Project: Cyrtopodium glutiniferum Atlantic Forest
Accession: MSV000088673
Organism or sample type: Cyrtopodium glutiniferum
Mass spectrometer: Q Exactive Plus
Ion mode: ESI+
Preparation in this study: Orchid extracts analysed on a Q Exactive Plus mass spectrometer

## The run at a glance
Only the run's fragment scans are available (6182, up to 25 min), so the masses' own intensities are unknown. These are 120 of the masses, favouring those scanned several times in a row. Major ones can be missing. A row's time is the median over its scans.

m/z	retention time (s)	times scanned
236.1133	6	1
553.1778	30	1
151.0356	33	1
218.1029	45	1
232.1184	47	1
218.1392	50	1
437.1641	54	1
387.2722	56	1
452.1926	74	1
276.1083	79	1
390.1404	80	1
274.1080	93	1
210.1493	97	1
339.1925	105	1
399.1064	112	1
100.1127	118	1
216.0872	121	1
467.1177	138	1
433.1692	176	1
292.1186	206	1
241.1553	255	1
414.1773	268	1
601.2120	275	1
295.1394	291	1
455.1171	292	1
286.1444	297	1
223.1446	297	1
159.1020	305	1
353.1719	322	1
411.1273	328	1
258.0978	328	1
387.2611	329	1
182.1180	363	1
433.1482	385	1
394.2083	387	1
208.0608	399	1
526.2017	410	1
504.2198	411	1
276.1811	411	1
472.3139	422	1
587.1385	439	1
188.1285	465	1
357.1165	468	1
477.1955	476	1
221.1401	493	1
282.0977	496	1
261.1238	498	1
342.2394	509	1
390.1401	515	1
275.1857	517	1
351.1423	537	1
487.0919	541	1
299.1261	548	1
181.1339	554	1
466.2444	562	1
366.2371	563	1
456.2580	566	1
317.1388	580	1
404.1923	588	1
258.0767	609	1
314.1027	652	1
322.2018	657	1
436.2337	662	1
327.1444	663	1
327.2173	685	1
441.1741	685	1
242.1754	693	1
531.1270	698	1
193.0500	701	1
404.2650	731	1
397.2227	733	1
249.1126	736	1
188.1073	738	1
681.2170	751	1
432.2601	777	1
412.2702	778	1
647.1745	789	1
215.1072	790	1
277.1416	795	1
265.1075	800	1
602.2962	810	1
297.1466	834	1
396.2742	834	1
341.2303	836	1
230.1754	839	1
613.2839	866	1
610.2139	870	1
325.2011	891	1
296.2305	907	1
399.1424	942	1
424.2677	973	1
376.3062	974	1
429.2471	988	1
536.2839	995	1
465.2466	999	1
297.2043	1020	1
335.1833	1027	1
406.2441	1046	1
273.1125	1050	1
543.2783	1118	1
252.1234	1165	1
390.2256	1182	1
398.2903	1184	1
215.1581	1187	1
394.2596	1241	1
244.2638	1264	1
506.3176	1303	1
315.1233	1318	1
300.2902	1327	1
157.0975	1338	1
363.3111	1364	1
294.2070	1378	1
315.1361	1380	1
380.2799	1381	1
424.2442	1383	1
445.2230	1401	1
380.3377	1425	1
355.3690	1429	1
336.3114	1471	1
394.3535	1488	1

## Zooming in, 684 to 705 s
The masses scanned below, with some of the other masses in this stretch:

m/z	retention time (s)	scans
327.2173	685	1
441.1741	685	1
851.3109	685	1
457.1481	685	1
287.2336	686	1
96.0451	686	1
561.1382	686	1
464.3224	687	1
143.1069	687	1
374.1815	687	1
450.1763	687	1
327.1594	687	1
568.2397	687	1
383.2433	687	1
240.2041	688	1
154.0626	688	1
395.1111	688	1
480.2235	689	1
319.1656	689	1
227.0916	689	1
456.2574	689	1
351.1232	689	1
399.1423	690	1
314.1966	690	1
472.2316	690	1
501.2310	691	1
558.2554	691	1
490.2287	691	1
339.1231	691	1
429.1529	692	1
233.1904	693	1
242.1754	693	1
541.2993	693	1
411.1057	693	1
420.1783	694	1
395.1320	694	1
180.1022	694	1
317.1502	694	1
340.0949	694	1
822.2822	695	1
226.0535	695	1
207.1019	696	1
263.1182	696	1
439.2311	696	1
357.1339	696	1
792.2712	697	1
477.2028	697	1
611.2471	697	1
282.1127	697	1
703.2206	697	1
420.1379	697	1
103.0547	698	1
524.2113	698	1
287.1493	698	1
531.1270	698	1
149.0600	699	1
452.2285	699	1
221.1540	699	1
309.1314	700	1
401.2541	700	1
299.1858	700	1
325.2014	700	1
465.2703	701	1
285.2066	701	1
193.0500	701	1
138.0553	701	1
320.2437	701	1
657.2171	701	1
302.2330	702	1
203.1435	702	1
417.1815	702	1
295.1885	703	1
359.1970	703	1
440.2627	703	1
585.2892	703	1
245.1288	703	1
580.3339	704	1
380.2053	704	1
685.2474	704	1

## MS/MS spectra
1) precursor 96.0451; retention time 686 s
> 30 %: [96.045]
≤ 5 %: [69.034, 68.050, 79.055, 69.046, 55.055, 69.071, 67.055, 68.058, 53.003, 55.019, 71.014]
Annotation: Ion formula probably C5H6NO+.

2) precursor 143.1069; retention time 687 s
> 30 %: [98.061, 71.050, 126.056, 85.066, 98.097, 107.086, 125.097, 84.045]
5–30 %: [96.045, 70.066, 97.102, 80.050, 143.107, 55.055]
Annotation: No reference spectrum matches. Formula: undetermined. Precursor loses H2O to 125.097, 2 H2O to 107.086, CH2O2 to 97.102. By mass alone: 125.097 C8H13O+, 98.097 C6H12N+, 98.061 C5H8NO+, 97.102 C7H13+, 85.066 C5H9O+, 84.045 C4H6NO+, 71.050 C4H7O+, 70.066 C4H8N+. Possible markers: 84.045 (glutamate or glutamine fragment), 70.066 (proline immonium).

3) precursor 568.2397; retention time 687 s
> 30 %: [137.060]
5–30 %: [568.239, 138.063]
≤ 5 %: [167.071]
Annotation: Ion formula probably C27H38NO12+. Confidence 0.71.
Peak assignments: 568.239 C27H38NO12+ (precursor) | 137.060 C8H9O2+

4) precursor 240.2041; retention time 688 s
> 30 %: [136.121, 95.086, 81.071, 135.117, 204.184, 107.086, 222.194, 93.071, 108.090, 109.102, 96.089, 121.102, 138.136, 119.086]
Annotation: Ion formula C15H27O2+; adduct and structure open. What was isolated is the M+1 isotope of that ion. Confidence 0.98.

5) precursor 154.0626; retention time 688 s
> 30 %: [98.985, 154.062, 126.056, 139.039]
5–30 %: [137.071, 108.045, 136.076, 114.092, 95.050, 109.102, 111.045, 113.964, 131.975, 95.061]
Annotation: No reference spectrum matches. Formula: undetermined. By mass alone: 139.039 C7H7O3+, 126.056 C6H8NO2+, 111.045 C6H7O2+, 108.045 C6H6NO+, 95.061 C5H7N2+, 95.050 C6H7O+.

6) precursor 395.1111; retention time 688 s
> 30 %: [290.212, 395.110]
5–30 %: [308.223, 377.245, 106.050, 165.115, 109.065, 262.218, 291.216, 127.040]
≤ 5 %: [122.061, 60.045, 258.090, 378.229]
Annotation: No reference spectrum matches. Formula: undetermined. By mass alone: 127.040 C6H7O3+, 109.065 C7H9O+, 106.050 C3H8NO3+.

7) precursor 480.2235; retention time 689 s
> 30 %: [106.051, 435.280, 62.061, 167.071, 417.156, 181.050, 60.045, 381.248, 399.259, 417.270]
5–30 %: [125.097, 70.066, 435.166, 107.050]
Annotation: Ion formula probably C24H34NO9+. A better scan would help confirm this. Confidence 0.86.
Peak assignments: 435.166 C22H27O9+ loss of C2H7N | 417.156 C22H25O8+ | 181.050 C9H9O4+ | 167.071 C9H11O3+ | 125.097 C8H13O+ | 107.050 C7H7O+

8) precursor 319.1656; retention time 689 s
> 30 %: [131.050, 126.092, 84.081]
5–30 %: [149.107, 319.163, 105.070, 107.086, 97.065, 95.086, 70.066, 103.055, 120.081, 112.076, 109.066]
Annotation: C17H23N2O4+; most likely C17H22N2O4 as [M+H]+. No structure assigned. Confidence 0.83.
Chance of each structure for C17H22N2O4 [M+H]+: CC(=O)NCCCCC(NC(=O)C=Cc1ccccc1)C(=O)O (in silico): 11% | CC(=O)NC(CCCCNC(=O)C=Cc1ccccc1)C(=O)O (in silico): 8% | not listed: 81%
Peak assignments: 149.107 C9H13N2+ loss of C8H10O4 | 131.050 C9H7O+ loss of C8H16N2O3 | 126.092 C7H12NO+ loss of C10H11NO3 | 120.081 C8H10N+ loss of C9H13NO4 | 112.076 C6H10NO+ | 109.066 C7H9O+ | 107.086 C8H11+ | 105.070 C8H9+ | 103.055 C8H7+ | 97.065 C6H9O+ | 95.086 C7H11+ | 84.081 C5H10N+ | 70.066 C4H8N+

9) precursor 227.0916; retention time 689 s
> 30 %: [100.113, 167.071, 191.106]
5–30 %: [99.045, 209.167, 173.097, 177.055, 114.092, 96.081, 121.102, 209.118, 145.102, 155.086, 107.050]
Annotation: Ion formula probably C11H15O5+. Another ion of the same compound would help confirm this.

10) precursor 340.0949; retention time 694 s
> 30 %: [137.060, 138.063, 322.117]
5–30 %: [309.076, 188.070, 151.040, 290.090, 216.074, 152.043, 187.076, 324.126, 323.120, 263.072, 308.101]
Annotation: Ion formula probably C15H19NO6P+. Another ion of the same compound would help confirm this.

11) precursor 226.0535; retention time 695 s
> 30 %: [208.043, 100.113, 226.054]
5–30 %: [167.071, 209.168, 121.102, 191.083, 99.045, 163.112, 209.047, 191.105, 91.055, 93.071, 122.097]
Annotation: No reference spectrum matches. Formula: undetermined. Precursor loses H2O to 208.043. By mass alone: 122.097 C8H12N+, 99.045 C5H7O2+, 93.071 C7H9+, 91.055 C7H7+. Possible markers: 91.055 (benzyl or tropylium).

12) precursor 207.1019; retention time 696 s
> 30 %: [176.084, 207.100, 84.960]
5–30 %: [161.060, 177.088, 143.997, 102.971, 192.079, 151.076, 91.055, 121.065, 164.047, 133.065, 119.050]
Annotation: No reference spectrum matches. Formula: undetermined. Precursor loses C2H6O to 161.060. By mass alone: 121.065 C8H9O+, 91.055 C7H7+.

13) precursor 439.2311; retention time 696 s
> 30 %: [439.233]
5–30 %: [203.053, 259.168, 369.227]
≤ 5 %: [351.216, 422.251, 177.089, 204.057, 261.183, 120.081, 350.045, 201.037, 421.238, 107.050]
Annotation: Ion formula probably C21H36NaO8+. Another ion of the same compound would help confirm this. Confidence 0.64.
Peak assignments: 439.233 C21H36NaO8+ (precursor) | 369.227 C18H34NaO6+ loss of C3H2O2 | 351.216 C18H32NaO5+ loss of C3H4O3 | 259.168 C15H24NaO2+ loss of C6H12O6 | 203.053 C6H12NaO6+ | 201.037 C6H10NaO6+ | 177.089 C9H14NaO2+

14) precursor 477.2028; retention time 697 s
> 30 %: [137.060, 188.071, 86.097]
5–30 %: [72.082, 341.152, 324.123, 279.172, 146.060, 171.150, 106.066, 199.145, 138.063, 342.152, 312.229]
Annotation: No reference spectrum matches. Formula: undetermined. By mass alone: 171.150 C9H19N2O+, 106.066 C7H8N+, 86.097 C5H12N+, 72.082 C4H10N+. Possible markers: 86.097 (leucine or isoleucine immonium).

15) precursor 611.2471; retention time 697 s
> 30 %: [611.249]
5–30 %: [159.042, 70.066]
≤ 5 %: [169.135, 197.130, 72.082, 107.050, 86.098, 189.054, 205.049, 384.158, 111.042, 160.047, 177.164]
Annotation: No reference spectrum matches. Formula: undetermined. By mass alone: 169.135 C9H17N2O+, 107.050 C7H7O+, 72.082 C4H10N+, 70.066 C4H8N+. Possible markers: 70.066 (proline immonium).

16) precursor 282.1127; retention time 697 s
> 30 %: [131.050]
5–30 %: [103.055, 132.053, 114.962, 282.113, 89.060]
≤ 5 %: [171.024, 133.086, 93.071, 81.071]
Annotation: Ion formula probably C17H16NO3+. Confidence 0.53.
Peak assignments: 282.113 C17H16NO3+ (precursor) | 131.050 C9H7O+ loss of C8H9NO2 | 103.055 C8H7+ loss of C9H9NO3

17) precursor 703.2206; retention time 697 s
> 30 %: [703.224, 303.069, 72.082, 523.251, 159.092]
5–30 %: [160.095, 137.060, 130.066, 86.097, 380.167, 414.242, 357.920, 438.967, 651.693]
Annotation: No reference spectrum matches. Formula: undetermined. By mass alone: 159.092 C10H11N2+, 130.066 C9H8N+, 86.097 C5H12N+, 72.082 C4H10N+. Possible markers: 159.092 (tryptophan immonium), 130.066 (indole methylene), 86.097 (leucine or isoleucine immonium).

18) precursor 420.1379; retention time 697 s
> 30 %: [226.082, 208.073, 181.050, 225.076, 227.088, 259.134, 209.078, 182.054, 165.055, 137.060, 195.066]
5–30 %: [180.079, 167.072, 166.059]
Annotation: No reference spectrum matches. Candidate ion formulas, none certain: C20H20F2N3O5+, score 0.08. By mass alone: 167.072 C9H11O3+.

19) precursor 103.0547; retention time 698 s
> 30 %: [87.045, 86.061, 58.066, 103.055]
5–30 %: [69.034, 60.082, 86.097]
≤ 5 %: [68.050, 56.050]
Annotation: Ion formula probably C8H7+. Possibly formed in the source. Some main peaks are unassigned, so the spectrum may be mixed.

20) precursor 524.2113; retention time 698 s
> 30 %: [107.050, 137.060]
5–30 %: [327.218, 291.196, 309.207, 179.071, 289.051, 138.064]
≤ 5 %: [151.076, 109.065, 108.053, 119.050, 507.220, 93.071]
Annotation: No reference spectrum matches. Formula: undetermined. By mass alone: 137.060 C8H9O2+, 107.050 C7H7O+.

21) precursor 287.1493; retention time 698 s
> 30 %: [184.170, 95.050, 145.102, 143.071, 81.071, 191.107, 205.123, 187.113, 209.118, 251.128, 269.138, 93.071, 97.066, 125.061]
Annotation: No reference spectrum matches. Formula: undetermined. Precursor loses 2 H2O to 251.128. By mass alone: 143.071 C7H11O3+, 125.061 C7H9O2+, 97.066 C6H9O+, 95.050 C6H7O+, 93.071 C7H9+, 81.071 C6H9+.

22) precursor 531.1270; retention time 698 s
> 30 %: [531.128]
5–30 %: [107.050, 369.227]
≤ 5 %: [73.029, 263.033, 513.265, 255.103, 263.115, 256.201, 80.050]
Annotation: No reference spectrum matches. Formula: undetermined. By mass alone: 107.050 C7H7O+, 80.050 C5H6N+, 73.029 C3H5O2+.

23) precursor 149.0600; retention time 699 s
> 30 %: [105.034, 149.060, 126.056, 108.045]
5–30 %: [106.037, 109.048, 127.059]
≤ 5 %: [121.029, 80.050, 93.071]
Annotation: Ion formula C9H9O2+; adduct and structure open.

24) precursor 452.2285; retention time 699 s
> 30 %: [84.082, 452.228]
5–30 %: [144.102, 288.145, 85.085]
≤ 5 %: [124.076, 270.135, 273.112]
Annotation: C23H34NO8+; most likely C23H33NO8 as [M+H]+. No structure assigned. Confidence 0.84.
Peak assignments: 452.228 C23H34NO8+ (precursor) | 288.145 C13H22NO6+ loss of C10H12O2 | 144.102 C7H14NO2+ | 84.082 C5H10N+

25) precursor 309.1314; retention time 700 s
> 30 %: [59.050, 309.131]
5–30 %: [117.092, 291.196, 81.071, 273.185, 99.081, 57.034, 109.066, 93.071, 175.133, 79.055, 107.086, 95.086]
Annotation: C14H22NaO6+; most likely C14H22O6 as [M+Na]+. No structure assigned. Another ion of the same compound would help confirm this. Confidence 0.88.
Peak assignments: 309.131 C14H22NaO6+ (precursor) | 175.133 C9H19O3+ loss of C5H3NaO3 | 117.092 C6H13O2+ loss of C8H9NaO4 | 109.066 C7H9O+ | 107.086 C8H11+ | 99.081 C6H11O+ | 95.086 C7H11+ | 93.071 C7H9+ | 81.071 C6H9+ | 79.055 C6H7+ | 59.050 C3H7O+ | 57.034 C3H5O+

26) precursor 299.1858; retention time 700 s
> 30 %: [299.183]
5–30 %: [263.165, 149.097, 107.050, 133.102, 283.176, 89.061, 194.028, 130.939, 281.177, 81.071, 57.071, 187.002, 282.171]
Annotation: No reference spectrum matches. Candidate ion formulas, none certain: C16H27O5+, score 0.90. If right, neutral C16H26O5, [M+H]+. Assuming C16H27O5+: peaks explained: 281.177 C16H25O4+, 263.165 C16H23O3+, 149.097 C10H13O+, 133.102 C10H13+, 107.050 C7H7O+, 89.061 C4H9O2+, 81.071 C6H9+, 57.071 C4H9+. Precursor loses H2O to 281.177, 2 H2O to 263.165.

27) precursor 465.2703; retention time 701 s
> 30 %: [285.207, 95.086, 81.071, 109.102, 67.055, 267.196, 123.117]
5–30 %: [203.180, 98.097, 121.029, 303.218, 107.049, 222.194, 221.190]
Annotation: C22H41O10+; most likely C22H40O10 as [M+H]+. No structure assigned. Confidence 0.87.
Peak assignments: 303.218 C16H31O5+ loss of C6H10O5 | 285.207 C16H29O4+ loss of C6H12O6 | 267.196 C16H27O3+ loss of C6H14O7 | 221.190 C15H25O+ | 203.180 C15H23+ | 123.117 C9H15+ | 121.029 C7H5O2+ | 109.102 C8H13+ | 107.049 C7H7O+ | 95.086 C7H11+ | 81.071 C6H9+ | 67.055 C5H7+

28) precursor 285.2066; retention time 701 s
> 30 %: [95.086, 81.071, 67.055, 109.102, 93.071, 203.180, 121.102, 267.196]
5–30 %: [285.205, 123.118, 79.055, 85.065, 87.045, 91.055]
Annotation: Level 3: related to the [M+H]+ ion of a known compound, O=C(O)CCCCCCCCCCC(=O)CCCCC(=O)O, with -CH2O (-30.0106 Da). Ion C16H29O4+, neutral C16H28O4. The link is tentative.
Peak assignments: 285.205 C16H29O4+ (precursor) | 267.196 C16H27O3+ loss of H2O | 203.180 C15H23+ | 123.118 C9H15+ loss of C7H14O4 | 121.102 C9H13+ loss of C7H16O4 | 109.102 C8H13+ loss of C8H16O4 | 95.086 C7H11+ loss of C9H18O4 | 93.071 C7H9+ loss of C9H20O4 | 91.055 C7H7+ | 85.065 C5H9O+ | 81.071 C6H9+ | 79.055 C6H7+ | 67.055 C5H7+

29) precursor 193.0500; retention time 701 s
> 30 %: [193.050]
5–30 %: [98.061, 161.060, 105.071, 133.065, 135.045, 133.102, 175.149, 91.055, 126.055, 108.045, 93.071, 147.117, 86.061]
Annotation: Ion formula C10H9O4+; adduct and structure open.

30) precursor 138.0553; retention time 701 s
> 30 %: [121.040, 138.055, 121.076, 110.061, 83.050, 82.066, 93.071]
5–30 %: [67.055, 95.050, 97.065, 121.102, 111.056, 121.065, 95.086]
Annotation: Ion formula probably C7H8NO2+.

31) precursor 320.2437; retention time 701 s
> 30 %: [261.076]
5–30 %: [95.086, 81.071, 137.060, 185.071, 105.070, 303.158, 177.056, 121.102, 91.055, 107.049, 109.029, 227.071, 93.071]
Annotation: Ion formula probably C16H34NO5+. Another ion of the same compound would help confirm this. Some main peaks are unassigned, so the spectrum may be mixed.

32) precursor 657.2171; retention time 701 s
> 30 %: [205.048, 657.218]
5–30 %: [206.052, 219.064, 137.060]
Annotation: Ion formula probably C31H38NaO14+. Confidence 0.61.
Peak assignments: 657.218 C31H38NaO14+ (precursor) | 219.064 C10H12NaO4+ | 205.048 C9H10NaO4+ | 137.060 C8H9O2+

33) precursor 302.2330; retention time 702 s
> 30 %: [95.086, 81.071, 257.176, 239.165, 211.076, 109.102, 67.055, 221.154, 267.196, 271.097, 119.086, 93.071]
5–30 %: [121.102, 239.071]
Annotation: Comes out with scan 28, and the two masses fit one molecule, C16H28O4, as [M+H]+ there and [M+NH4]+ here. So this ion is probably C16H32NO4+.
Peak assignments: 257.176 C14H25O4+ loss of C2H7N | 239.165 C14H23O3+ | 221.154 C14H21O2+ | 121.102 C9H13+ | 119.086 C9H11+ | 109.102 C8H13+ loss of C8H19NO4 | 95.086 C7H11+ | 93.071 C7H9+ | 81.071 C6H9+ | 67.055 C5H7+

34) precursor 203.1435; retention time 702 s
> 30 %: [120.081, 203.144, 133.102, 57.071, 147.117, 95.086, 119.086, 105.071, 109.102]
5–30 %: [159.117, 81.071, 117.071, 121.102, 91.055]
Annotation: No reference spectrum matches. Formula: undetermined. By mass alone: 159.117 C12H15+, 147.117 C11H15+, 133.102 C10H13+, 121.102 C9H13+, 119.086 C9H11+, 117.071 C9H9+, 109.102 C8H13+, 105.071 C8H9+, 95.086 C7H11+, 91.055 C7H7+, 81.071 C6H9+. Possible markers: 91.055 (benzyl or tropylium).

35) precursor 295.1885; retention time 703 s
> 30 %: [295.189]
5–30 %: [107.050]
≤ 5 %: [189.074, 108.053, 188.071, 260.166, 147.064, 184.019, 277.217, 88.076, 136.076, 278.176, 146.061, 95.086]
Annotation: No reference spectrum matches. Formula: undetermined. By mass alone: 95.086 C7H11+, 88.076 C4H10NO+.

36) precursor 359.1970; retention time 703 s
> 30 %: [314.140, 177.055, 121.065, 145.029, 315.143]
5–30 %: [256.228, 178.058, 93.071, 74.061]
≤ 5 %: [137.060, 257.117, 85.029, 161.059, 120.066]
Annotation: C20H27N2O4+; most likely C20H23NO4 as [M+NH4]+. No structure assigned. Confidence 0.84.
Peak assignments: 314.140 C18H20NO4+ loss of C2H7N | 177.055 C10H9O3+ loss of C10H18N2O | 145.029 C9H5O2+ | 137.060 C8H9O2+ | 121.065 C8H9O+ | 93.071 C7H9+ | 74.061 C3H8NO+

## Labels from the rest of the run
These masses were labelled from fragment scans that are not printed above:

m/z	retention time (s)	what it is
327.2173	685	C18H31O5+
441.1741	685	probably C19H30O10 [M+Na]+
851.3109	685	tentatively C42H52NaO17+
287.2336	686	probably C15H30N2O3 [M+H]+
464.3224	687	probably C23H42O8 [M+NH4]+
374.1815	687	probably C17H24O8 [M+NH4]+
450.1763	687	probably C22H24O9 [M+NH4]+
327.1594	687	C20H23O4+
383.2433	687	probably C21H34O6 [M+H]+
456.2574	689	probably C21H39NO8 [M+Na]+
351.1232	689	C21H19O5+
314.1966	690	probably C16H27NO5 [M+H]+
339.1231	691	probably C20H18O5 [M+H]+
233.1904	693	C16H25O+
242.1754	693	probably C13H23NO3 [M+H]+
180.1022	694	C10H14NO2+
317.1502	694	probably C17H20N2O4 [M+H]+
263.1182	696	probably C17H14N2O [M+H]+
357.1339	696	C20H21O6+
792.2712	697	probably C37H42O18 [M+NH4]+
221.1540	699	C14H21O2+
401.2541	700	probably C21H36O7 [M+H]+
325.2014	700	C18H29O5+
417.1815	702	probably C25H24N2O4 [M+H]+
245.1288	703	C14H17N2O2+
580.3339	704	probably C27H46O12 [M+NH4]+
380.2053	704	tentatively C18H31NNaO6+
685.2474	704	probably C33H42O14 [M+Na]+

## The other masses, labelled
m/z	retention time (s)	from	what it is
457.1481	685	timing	probably [M+K]+ of the molecule that gives 441.1741 (C19H30O10)
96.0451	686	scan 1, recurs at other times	tentatively C5H6NO+ (perhaps background, or a peak's tail)
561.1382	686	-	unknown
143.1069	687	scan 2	unknown
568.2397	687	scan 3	tentatively C27H38NO12+
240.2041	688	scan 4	perhaps an isotope peak of C15H27O2+
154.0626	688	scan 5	unknown
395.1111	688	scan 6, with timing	probably [M+K]+ of the molecule that gives 374.1815 (C17H24O8)
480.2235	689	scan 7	tentatively C24H34NO9+
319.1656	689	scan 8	probably C17H22N2O4 [M+H]+
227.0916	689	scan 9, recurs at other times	tentatively C11H15O5+ (perhaps background, or a peak's tail)
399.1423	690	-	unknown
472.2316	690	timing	probably [M+K]+ of the molecule that gives 456.2574 (C21H39NO8)
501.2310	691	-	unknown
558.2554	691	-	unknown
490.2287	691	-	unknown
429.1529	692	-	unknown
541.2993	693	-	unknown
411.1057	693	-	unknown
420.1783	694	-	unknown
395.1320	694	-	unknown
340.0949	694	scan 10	tentatively C15H19NO6P+
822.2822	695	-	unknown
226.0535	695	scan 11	unknown
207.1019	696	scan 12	unknown
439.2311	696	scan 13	tentatively C21H36NaO8+
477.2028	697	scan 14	unknown
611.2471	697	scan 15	unknown
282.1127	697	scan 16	tentatively C17H16NO3+
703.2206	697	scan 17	unknown
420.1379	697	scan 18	unknown
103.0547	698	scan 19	tentatively C8H7+ (the spectrum may be mixed)
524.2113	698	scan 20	unknown
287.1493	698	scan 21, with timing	probably [M+H]+ of the molecule that gives 309.1314 (C14H22O6)
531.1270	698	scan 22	unknown
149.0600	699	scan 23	probably C9H9O2+
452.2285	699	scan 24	probably C23H33NO8 [M+H]+
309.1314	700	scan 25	probably C14H22O6 [M+Na]+
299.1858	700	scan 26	unknown
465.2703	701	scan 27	probably C22H40O10 [M+H]+
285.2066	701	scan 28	probably C16H28O4 [M+H]+
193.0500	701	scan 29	probably C10H9O4+
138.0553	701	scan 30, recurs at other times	tentatively C7H8NO2+ (perhaps background, or a peak's tail)
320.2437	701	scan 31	tentatively C16H34NO5+ (the spectrum may be mixed)
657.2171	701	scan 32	tentatively C31H38NaO14+
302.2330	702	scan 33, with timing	probably [M+NH4]+ of the molecule that gives 285.2066 (C16H28O4)
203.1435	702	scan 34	unknown
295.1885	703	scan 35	unknown
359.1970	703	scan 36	probably C20H23NO4 [M+NH4]+
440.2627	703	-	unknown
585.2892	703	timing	probably [M+Na]+ of the molecule that gives 580.3339 (C27H46O12)

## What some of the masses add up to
- At 685 s, 2 masses probably come from one molecule, C19H30O10: 441.1741 [M+Na]+ and 457.1481 [M+K]+.
- At 687 s, 2 masses probably come from one molecule, C17H24O8: 374.1815 [M+NH4]+ and 395.1111 [M+K]+.
- At 689 s, 2 masses probably come from one molecule, C21H39NO8: 456.2574 [M+Na]+ and 472.2316 [M+K]+.
- At 700 s, 2 masses probably come from one molecule, C14H22O6: 309.1314 [M+Na]+ and 287.1493 [M+H]+.
- At 701 s, 2 masses probably come from one molecule, C16H28O4: 285.2066 [M+H]+ and 302.2330 [M+NH4]+.
- At 704 s, 2 masses probably come from one molecule, C27H46O12: 580.3339 [M+NH4]+ and 585.2892 [M+Na]+.